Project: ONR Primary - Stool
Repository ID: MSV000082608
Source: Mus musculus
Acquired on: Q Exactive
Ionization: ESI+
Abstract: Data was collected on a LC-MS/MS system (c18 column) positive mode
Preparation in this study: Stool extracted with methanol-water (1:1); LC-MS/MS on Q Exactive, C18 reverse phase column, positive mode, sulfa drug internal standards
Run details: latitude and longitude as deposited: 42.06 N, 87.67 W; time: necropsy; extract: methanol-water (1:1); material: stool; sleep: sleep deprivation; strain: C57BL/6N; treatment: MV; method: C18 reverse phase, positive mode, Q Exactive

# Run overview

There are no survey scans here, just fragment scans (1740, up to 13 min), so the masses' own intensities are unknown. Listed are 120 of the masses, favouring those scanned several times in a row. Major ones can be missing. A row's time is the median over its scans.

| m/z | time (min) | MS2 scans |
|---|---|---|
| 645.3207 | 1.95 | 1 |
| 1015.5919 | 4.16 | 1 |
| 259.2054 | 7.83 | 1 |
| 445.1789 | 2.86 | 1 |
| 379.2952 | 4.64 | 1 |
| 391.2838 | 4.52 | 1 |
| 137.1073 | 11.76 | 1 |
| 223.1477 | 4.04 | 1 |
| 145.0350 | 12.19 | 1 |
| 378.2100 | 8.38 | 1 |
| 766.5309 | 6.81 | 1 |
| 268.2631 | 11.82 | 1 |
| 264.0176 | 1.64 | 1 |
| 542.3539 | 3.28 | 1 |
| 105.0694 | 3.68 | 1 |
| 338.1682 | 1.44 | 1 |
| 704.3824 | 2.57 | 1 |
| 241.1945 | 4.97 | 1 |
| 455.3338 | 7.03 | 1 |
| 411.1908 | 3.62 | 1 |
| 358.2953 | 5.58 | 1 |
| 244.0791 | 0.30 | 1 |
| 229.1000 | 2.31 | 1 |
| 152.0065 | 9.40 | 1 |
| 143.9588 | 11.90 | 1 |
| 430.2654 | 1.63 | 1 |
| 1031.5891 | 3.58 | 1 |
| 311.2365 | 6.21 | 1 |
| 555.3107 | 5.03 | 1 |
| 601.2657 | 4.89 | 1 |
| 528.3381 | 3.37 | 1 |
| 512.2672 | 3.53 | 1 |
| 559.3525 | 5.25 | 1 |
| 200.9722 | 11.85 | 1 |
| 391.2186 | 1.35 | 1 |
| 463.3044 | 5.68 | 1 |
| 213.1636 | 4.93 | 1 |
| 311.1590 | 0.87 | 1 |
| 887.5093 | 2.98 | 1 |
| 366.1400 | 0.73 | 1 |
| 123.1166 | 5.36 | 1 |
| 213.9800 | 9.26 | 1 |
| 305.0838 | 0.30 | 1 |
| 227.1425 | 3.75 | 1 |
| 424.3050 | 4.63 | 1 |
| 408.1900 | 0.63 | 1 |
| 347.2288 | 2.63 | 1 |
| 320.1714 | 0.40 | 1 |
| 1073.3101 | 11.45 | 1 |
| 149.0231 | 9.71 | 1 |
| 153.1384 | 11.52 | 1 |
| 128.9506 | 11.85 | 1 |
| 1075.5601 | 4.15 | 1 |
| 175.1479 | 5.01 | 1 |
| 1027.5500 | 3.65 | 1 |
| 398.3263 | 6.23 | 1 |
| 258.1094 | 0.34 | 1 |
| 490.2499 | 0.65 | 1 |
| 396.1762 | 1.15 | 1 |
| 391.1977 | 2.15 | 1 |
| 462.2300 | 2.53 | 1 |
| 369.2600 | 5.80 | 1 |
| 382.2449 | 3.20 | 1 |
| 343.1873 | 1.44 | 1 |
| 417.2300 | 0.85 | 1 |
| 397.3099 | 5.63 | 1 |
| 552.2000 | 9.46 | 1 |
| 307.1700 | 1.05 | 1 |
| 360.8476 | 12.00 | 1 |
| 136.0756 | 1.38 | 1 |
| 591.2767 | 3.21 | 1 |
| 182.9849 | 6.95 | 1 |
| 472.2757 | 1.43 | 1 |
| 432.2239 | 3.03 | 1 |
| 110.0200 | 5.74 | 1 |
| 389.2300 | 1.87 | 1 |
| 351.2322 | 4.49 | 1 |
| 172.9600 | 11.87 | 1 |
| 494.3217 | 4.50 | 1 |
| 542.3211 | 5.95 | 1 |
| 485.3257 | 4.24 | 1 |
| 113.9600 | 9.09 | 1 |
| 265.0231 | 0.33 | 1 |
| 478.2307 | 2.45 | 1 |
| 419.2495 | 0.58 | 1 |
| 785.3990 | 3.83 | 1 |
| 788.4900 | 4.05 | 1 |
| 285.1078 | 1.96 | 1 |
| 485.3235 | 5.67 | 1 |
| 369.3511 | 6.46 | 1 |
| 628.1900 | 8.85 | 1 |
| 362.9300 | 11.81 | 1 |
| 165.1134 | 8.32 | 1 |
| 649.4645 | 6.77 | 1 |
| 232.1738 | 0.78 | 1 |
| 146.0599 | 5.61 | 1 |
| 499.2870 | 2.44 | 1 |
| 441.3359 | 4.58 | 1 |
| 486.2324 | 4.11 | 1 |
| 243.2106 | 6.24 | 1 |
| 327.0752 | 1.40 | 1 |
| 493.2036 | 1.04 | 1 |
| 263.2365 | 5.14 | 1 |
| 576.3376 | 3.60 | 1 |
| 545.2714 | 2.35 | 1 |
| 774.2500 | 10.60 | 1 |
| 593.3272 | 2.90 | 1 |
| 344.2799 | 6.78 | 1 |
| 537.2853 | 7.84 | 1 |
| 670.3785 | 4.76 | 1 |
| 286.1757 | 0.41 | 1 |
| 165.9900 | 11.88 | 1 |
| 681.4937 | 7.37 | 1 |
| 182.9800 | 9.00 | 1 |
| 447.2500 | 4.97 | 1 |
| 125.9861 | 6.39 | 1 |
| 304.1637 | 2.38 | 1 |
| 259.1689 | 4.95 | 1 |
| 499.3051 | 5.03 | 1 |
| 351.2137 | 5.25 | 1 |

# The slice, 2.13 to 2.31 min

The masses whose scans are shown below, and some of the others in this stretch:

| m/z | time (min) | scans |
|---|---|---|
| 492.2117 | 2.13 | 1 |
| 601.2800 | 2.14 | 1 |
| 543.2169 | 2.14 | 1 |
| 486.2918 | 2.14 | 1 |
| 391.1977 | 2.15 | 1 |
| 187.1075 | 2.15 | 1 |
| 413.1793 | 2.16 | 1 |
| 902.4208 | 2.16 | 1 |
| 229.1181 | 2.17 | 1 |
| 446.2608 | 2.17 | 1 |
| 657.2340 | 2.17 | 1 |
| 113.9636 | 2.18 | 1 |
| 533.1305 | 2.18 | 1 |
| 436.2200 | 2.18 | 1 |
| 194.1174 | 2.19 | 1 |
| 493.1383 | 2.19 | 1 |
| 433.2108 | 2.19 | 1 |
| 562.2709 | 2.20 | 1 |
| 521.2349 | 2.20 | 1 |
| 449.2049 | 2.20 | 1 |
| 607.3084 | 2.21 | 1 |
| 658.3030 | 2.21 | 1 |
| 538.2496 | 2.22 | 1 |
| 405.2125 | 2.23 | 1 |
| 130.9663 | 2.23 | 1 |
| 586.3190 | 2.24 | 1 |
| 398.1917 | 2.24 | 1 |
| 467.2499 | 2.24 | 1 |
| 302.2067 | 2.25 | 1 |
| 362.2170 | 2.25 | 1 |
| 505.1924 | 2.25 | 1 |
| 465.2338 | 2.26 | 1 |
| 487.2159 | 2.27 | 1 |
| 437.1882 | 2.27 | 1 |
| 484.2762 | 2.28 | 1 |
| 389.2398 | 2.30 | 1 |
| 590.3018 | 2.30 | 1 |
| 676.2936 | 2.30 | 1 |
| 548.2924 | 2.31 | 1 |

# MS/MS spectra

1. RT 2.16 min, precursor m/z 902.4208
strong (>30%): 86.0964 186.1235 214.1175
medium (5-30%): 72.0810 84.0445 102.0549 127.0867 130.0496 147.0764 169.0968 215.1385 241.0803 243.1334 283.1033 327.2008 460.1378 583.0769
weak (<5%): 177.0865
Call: Fragments with one fitting formula: 169.0968 C8H13N2O2+, 147.0764 C5H11N2O3+, 130.0496 C5H8NO3+, 127.0867 C6H11N2O+, 102.0549 C4H8NO2+, 86.0964 C5H12N+, 84.0445 C4H6NO+, 72.0810 C4H10N+. Commonly read as 86.0964 (leucine or isoleucine immonium), though other structures fit.

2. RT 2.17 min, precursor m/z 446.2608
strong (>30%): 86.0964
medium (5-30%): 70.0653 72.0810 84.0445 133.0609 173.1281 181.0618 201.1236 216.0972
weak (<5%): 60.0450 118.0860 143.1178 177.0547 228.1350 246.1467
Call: Likely formula C19H35N5O7 ([M+H]+, ion C19H36N5O7+). Confidence 0.95.
Annotated peaks:
228.1350 = C10H18N3O3+
216.0972 = C8H14N3O4+
201.1236 = C9H17N2O3+
177.0547 = C10H9O3+
173.1281 = C8H17N2O2+
143.1178 = C7H15N2O+
133.0609 = C4H9N2O3+
118.0860 = C5H12NO2+
86.0964 = C5H12N+
84.0445 = C4H6NO+
72.0810 = C4H10N+
70.0653 = C4H8N+
60.0450 = C2H6NO+

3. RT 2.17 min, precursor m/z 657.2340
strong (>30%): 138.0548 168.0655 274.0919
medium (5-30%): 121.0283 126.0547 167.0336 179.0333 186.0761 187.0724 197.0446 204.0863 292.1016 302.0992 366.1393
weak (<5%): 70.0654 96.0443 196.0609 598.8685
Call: Likely formula C25H42N2O19 ([M+H-H2O]+, ion C25H41N2O18+). Confidence 1.00.
Annotated peaks:
366.1393 = C14H24NO10+
292.1016 = C11H18NO8+
274.0919 = C11H16NO7+
204.0863 = C8H14NO5+
197.0446 = C9H9O5+
196.0609 = C9H10NO4+
186.0761 = C8H12NO4+
179.0333 = C9H7O4+
168.0655 = C8H10NO3+
167.0336 = C8H7O4+
138.0548 = C7H8NO2+
126.0547 = C6H8NO2+
121.0283 = C7H5O2+
96.0443 = C5H6NO+
70.0654 = C4H8N+
Ranked candidates for C25H42N2O19 [M+H-H2O]+:
Adgggg, CC(=O)NC1C(O)CC(OC2C(O)C(CO)OC(OC3C(O)C(CO)OC(O)C3NC(C)=O)C2O)(C(=O)O)OC1C(O)C(O)CO (0.10)
beta-Galp-(1->3)-[beta-Neup5Ac-(2->6)]-GalpNAc, CC(=O)NC1C(O)CC(OCC2OC(O)C(NC(C)=O)C(OC3OC(CO)C(O)C(O)C3O)C2O)(C(=O)O)OC1C(O)C(O)CO (0.09)
3'-SLN, CC(=O)NC1C(O)OC(CO)C(OC2OC(CO)C(O)C(OC3(C(=O)O)CC(O)C(NC(C)=O)C(C(O)C(O)CO)O3)C2O)C1O (0.08)
CC(=O)NC1C(O)OC(COC2(C(=O)O)CC(O)C(NC(C)=O)C(C(O)C(O)CO)O2)C(OC2OC(CO)C(O)C(O)C2O)C1O (0.07)
other (0.66)

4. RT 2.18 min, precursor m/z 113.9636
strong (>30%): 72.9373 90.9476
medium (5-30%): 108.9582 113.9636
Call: Likely iron adduct ion: FeC2H4NO+. Confidence 0.97.

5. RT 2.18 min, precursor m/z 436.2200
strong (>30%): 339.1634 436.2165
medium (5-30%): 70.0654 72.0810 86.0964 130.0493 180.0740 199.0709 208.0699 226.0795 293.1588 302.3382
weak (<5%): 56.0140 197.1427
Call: Fragments with one fitting formula: 130.0493 C5H8NO3+, 86.0964 C5H12N+, 72.0810 C4H10N+, 70.0654 C4H8N+. Commonly read as 86.0964 (leucine or isoleucine immonium), 70.0654 (proline immonium), though other structures fit.

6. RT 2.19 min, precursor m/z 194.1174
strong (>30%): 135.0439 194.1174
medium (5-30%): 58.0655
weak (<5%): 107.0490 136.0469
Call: Tentatively (4-carboxyphenyl)methyl-trimethylazanium, C[N+](C)(C)Cc1ccc(C(=O)O)cc1 or a related isomer (C11H16NO2, [M]+). Confidence 0.52.
Annotated peaks:
194.1174 = C11H16NO2+ precursor
135.0439 = C8H7O2+
107.0490 = C7H7O+
58.0655 = C3H8N+
Ranked candidates for C11H16NO2 [M]+:
(4-carboxyphenyl)methyl-trimethylazanium, C[N+](C)(C)Cc1ccc(C(=O)O)cc1 (0.35)
(3-carboxyphenyl)methyl-trimethylazanium, C[N+](C)(C)Cc1cccc(C(=O)O)c1 (0.06)
other (0.59)

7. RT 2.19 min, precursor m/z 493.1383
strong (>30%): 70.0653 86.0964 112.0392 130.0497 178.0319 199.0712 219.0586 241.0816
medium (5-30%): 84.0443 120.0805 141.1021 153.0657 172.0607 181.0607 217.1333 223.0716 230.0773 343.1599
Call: Likely formula C21H24N4O8S ([M+H]+, ion C21H25N4O8S+). Confidence 0.83.
Annotated peaks:
241.0816 = C10H13N2O5+
230.0773 = C8H12N3O5+
223.0716 = C10H11N2O4+
219.0586 = C11H11N2OS+
217.1333 = C13H17N2O+
199.0712 = C8H11N2O4+
181.0607 = C8H9N2O3+
178.0319 = C9H8NOS+
172.0607 = C7H10NO4+
153.0657 = C7H9N2O2+
141.1021 = C7H13N2O+
130.0497 = C5H8NO3+
120.0805 = C8H10N+
112.0392 = C5H6NO2+
86.0964 = C5H12N+
84.0443 = C4H6NO+
70.0653 = C4H8N+
Ranked candidates for C21H24N4O8S [M+H]+:
CC(=O)NC(CCC(=O)NC(CSc1cc(O)cc2cccnc12)C(=O)NCC(=O)O)C(=O)O (in silico) (0.20)
other (0.80)

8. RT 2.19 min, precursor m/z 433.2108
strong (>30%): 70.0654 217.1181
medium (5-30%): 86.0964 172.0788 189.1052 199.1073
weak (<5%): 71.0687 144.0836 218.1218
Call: Likely formula C18H32N4O6S ([M+H]+, ion C18H33N4O6S+). Confidence 0.73.
Annotated peaks:
217.1181 = C9H17N2O4+
199.1073 = C9H15N2O3+
189.1052 = C8H17N2OS+
172.0788 = C8H14NOS+
144.0836 = C7H14NS+
86.0964 = C5H12N+
70.0654 = C4H8N+
Ranked candidates for C18H32N4O6S [M+H]+:
CCC(C)C(NC(=O)C(N)CS)C(=O)N1CCCC1C(=O)NC(C(=O)O)C(C)O (in silico) (0.06)
CC(C)CC(NC(=O)C(N)CS)C(=O)N1CCCC1C(=O)NC(C(=O)O)C(C)O (in silico) (0.05)
other (0.89)

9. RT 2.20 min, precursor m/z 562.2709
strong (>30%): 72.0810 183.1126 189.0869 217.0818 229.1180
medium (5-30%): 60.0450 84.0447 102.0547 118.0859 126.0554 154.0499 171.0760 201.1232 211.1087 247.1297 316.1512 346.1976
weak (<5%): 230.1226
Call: Likely formula C23H39N5O11 ([M+H]+, ion C23H40N5O11+). Confidence 0.99.
Annotated peaks:
346.1976 = C15H28N3O6+
247.1297 = C10H19N2O5+
229.1180 = C10H17N2O4+
217.0818 = C8H13N2O5+
201.1232 = C9H17N2O3+
189.0869 = C7H13N2O4+
183.1126 = C9H15N2O2+
171.0760 = C7H11N2O3+
154.0499 = C7H8NO3+
126.0554 = C6H8NO2+
118.0859 = C5H12NO2+
102.0547 = C4H8NO2+
84.0447 = C4H6NO+
72.0810 = C4H10N+
60.0450 = C2H6NO+
Ranked candidates for C23H39N5O11 [M+H]+:
CC(C)C(NC(=O)C(CCC(=O)O)NC(=O)C(NC(=O)C(CCC(=O)O)NC(=O)C(N)CO)C(C)C)C(=O)O (in silico) (0.10)
other (0.90)

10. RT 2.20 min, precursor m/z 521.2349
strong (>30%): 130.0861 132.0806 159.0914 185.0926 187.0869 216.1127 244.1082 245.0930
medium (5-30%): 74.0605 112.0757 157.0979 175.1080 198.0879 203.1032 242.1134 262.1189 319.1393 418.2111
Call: Best ion formula, uncertain: C23H33N6O8+. Confidence 0.52.
Annotated peaks:
262.1189 = C13H16N3O3+
244.1082 = C13H14N3O2+
242.1134 = C10H16N3O4+
216.1127 = C12H14N3O+
198.0879 = C8H12N3O3+
187.0869 = C11H11N2O+
185.0926 = C8H13N2O3+
175.1080 = C7H15N2O3+
159.0914 = C10H11N2+
157.0979 = C7H13N2O2+
132.0806 = C9H10N+
130.0861 = C6H12NO2+
112.0757 = C6H10NO+
74.0605 = C3H8NO+

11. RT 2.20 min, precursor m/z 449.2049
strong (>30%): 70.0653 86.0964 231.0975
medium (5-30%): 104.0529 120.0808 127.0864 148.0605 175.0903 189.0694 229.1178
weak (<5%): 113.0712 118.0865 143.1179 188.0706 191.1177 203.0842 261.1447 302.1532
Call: Fragments with one fitting formula: 148.0605 C5H10NO4+, 127.0864 C6H11N2O+, 120.0808 C8H10N+, 86.0964 C5H12N+, 70.0653 C4H8N+. Commonly read as 86.0964 (leucine or isoleucine immonium), 70.0653 (proline immonium), though other structures fit.

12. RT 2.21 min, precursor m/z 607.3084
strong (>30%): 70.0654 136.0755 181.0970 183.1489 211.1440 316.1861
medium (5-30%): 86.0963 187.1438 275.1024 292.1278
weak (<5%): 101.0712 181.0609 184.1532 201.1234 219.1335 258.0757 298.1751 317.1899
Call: Best ion formula, uncertain: C28H43N6O9+. Confidence 0.89.
Annotated peaks:
316.1861 = C14H26N3O5+
275.1024 = C14H15N2O4+
211.1440 = C11H19N2O2+
187.1438 = C9H19N2O2+
183.1489 = C10H19N2O+
181.0970 = C9H13N2O2+
136.0755 = C8H10NO+
101.0712 = C4H9N2O+
86.0963 = C5H12N+
70.0654 = C4H8N+

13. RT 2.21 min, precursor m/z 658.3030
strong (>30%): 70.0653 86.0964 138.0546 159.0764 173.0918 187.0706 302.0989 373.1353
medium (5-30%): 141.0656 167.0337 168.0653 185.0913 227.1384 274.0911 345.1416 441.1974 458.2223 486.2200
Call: Fragments with one fitting formula: 173.0918 C7H13N2O3+, 168.0653 C8H10NO3+, 159.0764 C6H11N2O3+, 141.0656 C6H9N2O2+, 138.0546 C7H8NO2+, 86.0964 C5H12N+, 70.0653 C4H8N+. Commonly read as 86.0964 (leucine or isoleucine immonium), 70.0653 (proline immonium), though other structures fit.

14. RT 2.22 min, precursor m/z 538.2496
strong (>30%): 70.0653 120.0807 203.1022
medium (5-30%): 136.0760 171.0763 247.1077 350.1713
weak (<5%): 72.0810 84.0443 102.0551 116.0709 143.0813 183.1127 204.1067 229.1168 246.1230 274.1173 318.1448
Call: Likely formula C24H35N5O9 ([M+H]+, ion C24H36N5O9+). Confidence 0.79. Likely class: Polypeptides.
Annotated peaks:
350.1713 = C17H24N3O5+
247.1077 = C13H15N2O3+
246.1230 = C13H16N3O2+
203.1022 = C8H15N2O4+
171.0763 = C7H11N2O3+
136.0760 = C8H10NO+
120.0807 = C8H10N+
70.0653 = C4H8N+
Ranked candidates for C24H35N5O9 [M+H]+:
CC(O)C(NC(=O)C(N)CO)C(=O)NC(Cc1ccccc1)C(=O)N1CCCC1C(=O)NC(CO)C(=O)O (in silico) (0.11)
other (0.89)

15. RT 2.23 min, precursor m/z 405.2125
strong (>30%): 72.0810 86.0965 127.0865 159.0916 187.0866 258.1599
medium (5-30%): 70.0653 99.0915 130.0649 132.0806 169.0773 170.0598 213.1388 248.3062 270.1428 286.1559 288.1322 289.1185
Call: Best ion formula, uncertain: C20H29N4O5+. Confidence 0.76.
Annotated peaks:
289.1185 = C15H17N2O4+
258.1599 = C15H20N3O+
213.1388 = C14H17N2+
187.0866 = C11H11N2O+
170.0598 = C11H8NO+
159.0916 = C10H11N2+
132.0806 = C9H10N+
130.0649 = C9H8N+
127.0865 = C6H11N2O+
99.0915 = C5H11N2+
86.0965 = C5H12N+
72.0810 = C4H10N+
70.0653 = C4H8N+
Ranked candidates for C20H28N4O5 [M+H]+:
CC(C)C(NC(=O)C(N)Cc1c[nH]c2ccccc12)C(=O)NC(C(=O)O)C(C)O (0.09)
CC(C)C(NC(=O)C(N)Cc1c[nH]c2ccccc12)C(=O)NC(CCO)C(=O)O (in silico) (0.03)
other (0.88)

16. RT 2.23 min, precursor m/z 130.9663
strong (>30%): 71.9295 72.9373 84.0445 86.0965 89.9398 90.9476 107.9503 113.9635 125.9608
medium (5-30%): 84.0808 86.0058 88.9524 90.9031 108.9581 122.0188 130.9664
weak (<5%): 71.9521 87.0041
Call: Likely iron adduct ion: FeC2H5NO2+. Confidence 0.97.

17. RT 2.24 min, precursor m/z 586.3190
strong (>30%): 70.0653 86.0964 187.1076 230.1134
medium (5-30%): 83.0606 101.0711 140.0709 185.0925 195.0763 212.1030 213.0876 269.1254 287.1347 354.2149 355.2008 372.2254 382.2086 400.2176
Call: Likely formula C25H43N7O9 ([M+H]+, ion C25H44N7O9+). Confidence 0.98. Likely class: Polypeptides.
Annotated peaks:
400.2176 = C17H30N5O6+
382.2086 = C17H28N5O5+
354.2149 = C18H30N2O5+•
287.1347 = C11H19N4O5+
269.1254 = C13H19NO5+•
230.1134 = C9H16N3O4+
212.1030 = C9H14N3O3+
195.0763 = C9H11N2O3+
187.1076 = C8H15N2O3+
185.0925 = C8H13N2O3+
140.0709 = C7H10NO2+
101.0711 = C4H9N2O+
86.0964 = C5H12N+
83.0606 = C4H7N2+
70.0653 = C4H8N+

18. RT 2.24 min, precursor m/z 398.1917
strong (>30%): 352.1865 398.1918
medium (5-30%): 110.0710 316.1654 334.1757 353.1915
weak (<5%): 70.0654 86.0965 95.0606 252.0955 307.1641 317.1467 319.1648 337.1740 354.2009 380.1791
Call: Best ion formula, uncertain: C18H28N3O7+. Confidence 0.64.
Annotated peaks:
398.1918 = C18H28N3O7+ precursor
352.1865 = C17H26N3O5+
334.1757 = C17H24N3O4+
316.1654 = C17H22N3O3+
110.0710 = C5H8N3+
70.0654 = C4H8N+

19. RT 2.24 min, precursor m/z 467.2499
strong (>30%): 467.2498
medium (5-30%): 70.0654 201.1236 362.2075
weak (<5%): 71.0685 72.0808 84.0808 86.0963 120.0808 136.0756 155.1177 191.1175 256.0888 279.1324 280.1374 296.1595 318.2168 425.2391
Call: Ion formula C22H35N4O7+; adduct and structure open. Another ion of the same compound would help confirm this. Confidence 0.95.
Annotated peaks:
467.2498 = C22H35N4O7+ precursor
425.2391 = C20H33N4O6+
362.2075 = C19H28N3O4+
318.2168 = C18H28N3O2+
296.1595 = C14H22N3O4+
256.0888 = C19H12O+•
201.1236 = C9H17N2O3+
191.1175 = C11H15N2O+
155.1177 = C8H15N2O+
136.0756 = C8H10NO+
120.0808 = C8H10N+
86.0963 = C5H12N+
84.0808 = C5H10N+
72.0808 = C4H10N+
70.0654 = C4H8N+

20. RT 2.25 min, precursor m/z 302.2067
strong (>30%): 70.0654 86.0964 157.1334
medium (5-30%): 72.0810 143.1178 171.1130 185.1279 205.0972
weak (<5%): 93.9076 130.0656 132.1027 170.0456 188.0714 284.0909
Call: Likely formula C14H27N3O4 ([M+H]+, ion C14H28N3O4+). Confidence 0.96.
Annotated peaks:
185.1279 = C9H17N2O2+
171.1130 = C8H15N2O2+
157.1334 = C8H17N2O+
143.1178 = C7H15N2O+
86.0964 = C5H12N+
72.0810 = C4H10N+
70.0654 = C4H8N+

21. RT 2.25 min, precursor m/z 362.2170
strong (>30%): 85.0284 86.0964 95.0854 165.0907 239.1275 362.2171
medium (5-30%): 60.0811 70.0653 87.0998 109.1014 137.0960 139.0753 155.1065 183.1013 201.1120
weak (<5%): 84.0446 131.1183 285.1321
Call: Lipid CAR 10:1;O3 (C17H31NO7, [M+H]+); chains and positions are not fixed. Confidence 0.96.
Annotated peaks:
362.2171 = C17H32NO7+ precursor
285.1321 = C14H21O6+
201.1120 = C10H17O4+
183.1013 = C10H15O3+
165.0907 = C10H13O2+
155.1065 = C9H15O2+
139.0753 = C8H11O2+
137.0960 = C9H13O+
109.1014 = C8H13+
95.0854 = C7H11+
86.0964 = C5H12N+
85.0284 = C4H5O2+
84.0446 = C4H6NO+
70.0653 = C4H8N+
60.0811 = C3H10N+

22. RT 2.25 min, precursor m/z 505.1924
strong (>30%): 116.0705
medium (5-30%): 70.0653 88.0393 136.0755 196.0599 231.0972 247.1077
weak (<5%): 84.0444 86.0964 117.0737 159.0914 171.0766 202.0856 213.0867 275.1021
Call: Ion formula C23H29N4O9+; adduct and structure open. Confidence 1.00. Likely class: Polypeptides.
Annotated peaks:
247.1077 = C13H15N2O3+
231.0972 = C9H15N2O5+
196.0599 = C9H10NO4+
159.0914 = C10H11N2+
136.0755 = C8H10NO+
116.0705 = C5H10NO2+
88.0393 = C3H6NO2+
70.0653 = C4H8N+

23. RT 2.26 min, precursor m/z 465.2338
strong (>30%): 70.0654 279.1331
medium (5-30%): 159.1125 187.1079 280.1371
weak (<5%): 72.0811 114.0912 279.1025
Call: Likely formula C22H32N4O7 ([M+H]+, ion C22H33N4O7+). Confidence 0.98.
Annotated peaks:
279.1331 = C14H19N2O4+
187.1079 = C8H15N2O3+
159.1125 = C7H15N2O2+
70.0654 = C4H8N+
Ranked candidates for C22H32N4O7 [M+H]+:
CC(C)C(NC(=O)C(N)CO)C(=O)N1CCCC1C(=O)NC(Cc1ccc(O)cc1)C(=O)O (in silico) (0.19)
other (0.81)

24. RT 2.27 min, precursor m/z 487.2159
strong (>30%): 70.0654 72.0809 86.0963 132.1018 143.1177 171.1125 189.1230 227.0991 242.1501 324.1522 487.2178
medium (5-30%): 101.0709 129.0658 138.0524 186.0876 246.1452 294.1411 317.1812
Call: Comes out with scan 23, and the two masses fit one molecule, C22H32N4O7, as [M+H]+ there and [M+Na]+ here. So this ion is probably C22H32N4NaO7+.
Annotated peaks:
487.2178 = C22H32N4NaO7+ precursor
324.1522 = C13H23N3NaO5+
317.1812 = C13H25N4O5+
294.1411 = C12H21N3NaO4+
242.1501 = C11H20N3O3+
189.1230 = C8H17N2O3+
186.0876 = C7H12N3O3+
171.1125 = C8H15N2O2+
143.1177 = C7H15N2O+
138.0524 = C5H9NNaO2+
132.1018 = C6H14NO2+
129.0658 = C5H9N2O2+
101.0709 = C4H9N2O+
86.0963 = C5H12N+
72.0809 = C4H10N+
70.0654 = C4H8N+

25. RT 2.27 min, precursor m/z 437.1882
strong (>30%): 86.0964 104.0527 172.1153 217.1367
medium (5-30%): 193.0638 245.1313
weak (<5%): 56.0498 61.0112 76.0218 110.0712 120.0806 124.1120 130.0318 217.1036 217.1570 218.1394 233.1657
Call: Best ion formula, uncertain: C17H33N4O5S2+. Confidence 0.77.
Annotated peaks:
245.1313 = C11H21N2O2S+
217.1367 = C10H21N2OS+
172.1153 = C9H18NS+
104.0527 = C4H10NS+
86.0964 = C5H12N+

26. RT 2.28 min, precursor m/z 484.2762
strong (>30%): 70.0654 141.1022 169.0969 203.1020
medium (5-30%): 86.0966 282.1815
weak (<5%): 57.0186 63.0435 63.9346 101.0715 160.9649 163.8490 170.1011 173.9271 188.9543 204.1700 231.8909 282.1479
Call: Likely formula C22H37N5O7 ([M+H]+, ion C22H38N5O7+). Confidence 0.98. Likely class: Polypeptides.
Annotated peaks:
282.1815 = C14H24N3O3+
203.1020 = C8H15N2O4+
169.0969 = C8H13N2O2+
141.1022 = C7H13N2O+
86.0966 = C5H12N+
70.0654 = C4H8N+
Ranked candidates for C22H37N5O7 [M+H]+:
CC(C)CC(NC(=O)C1CCCN1C(=O)C(C)N)C(=O)N1CCCC1C(=O)NC(CO)C(=O)O (in silico) (0.09)
CCC(C)C(NC(=O)C1CCCN1C(=O)C(C)N)C(=O)N1CCCC1C(=O)NC(CO)C(=O)O (in silico) (0.03)
other (0.88)

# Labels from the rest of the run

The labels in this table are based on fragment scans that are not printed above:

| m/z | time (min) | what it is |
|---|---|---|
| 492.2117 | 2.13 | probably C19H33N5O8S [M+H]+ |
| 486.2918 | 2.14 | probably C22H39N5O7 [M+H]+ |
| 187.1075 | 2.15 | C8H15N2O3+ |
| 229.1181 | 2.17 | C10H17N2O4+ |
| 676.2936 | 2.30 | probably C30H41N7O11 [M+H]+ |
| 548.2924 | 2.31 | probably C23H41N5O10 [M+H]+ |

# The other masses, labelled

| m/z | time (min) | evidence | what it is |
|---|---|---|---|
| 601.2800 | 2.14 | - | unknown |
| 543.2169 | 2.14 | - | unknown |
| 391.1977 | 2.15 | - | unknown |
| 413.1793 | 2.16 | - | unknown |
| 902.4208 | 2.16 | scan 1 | unknown |
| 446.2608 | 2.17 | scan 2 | probably C19H35N5O7 [M+H]+ |
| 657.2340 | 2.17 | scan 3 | probably C25H42N2O19 [M+H-H2O]+ |
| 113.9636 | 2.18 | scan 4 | probably an iron adduct ion |
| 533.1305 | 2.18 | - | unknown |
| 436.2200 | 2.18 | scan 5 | unknown |
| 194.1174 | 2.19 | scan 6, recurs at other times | tentatively (4-carboxyphenyl)methyl-trimethylazanium or an isomer, C11H16NO2 [M]+, usually a lab contaminant (perhaps background, or a peak's tail) |
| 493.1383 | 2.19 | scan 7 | probably C21H24N4O8S [M+H]+ |
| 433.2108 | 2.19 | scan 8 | probably C18H32N4O6S [M+H]+ |
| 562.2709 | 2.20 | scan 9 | probably C23H39N5O11 [M+H]+ |
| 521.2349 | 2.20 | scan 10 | tentatively C23H33N6O8+ |
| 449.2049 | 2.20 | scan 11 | unknown |
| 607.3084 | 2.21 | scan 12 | tentatively C28H43N6O9+ |
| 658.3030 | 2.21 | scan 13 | unknown |
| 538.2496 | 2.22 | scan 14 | probably C24H35N5O9 [M+H]+ |
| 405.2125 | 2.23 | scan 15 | tentatively C20H29N4O5+ |
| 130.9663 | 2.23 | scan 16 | probably an iron adduct ion |
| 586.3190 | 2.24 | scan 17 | probably C25H43N7O9 [M+H]+ |
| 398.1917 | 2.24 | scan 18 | tentatively C18H28N3O7+ |
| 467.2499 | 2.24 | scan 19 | probably C22H35N4O7+ |
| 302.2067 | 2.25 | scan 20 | probably C14H27N3O4 [M+H]+ |
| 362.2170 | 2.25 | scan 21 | CAR 10:1;O3, C17H31NO7 [M+H]+ |
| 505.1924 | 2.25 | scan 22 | C23H29N4O9+ |
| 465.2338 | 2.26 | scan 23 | probably C22H32N4O7 [M+H]+ |
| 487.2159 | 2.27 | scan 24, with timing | probably [M+Na]+ of the molecule that gives 465.2338 (C22H32N4O7) |
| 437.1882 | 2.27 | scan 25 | tentatively C17H33N4O5S2+ |
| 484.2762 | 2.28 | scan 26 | probably C22H37N5O7 [M+H]+ |
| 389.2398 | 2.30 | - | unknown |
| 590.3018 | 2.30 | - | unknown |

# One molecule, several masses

- At 2.26 min, 2 masses probably come from one molecule, C22H32N4O7: 465.2338 [M+H]+ and 487.2159 [M+Na]+.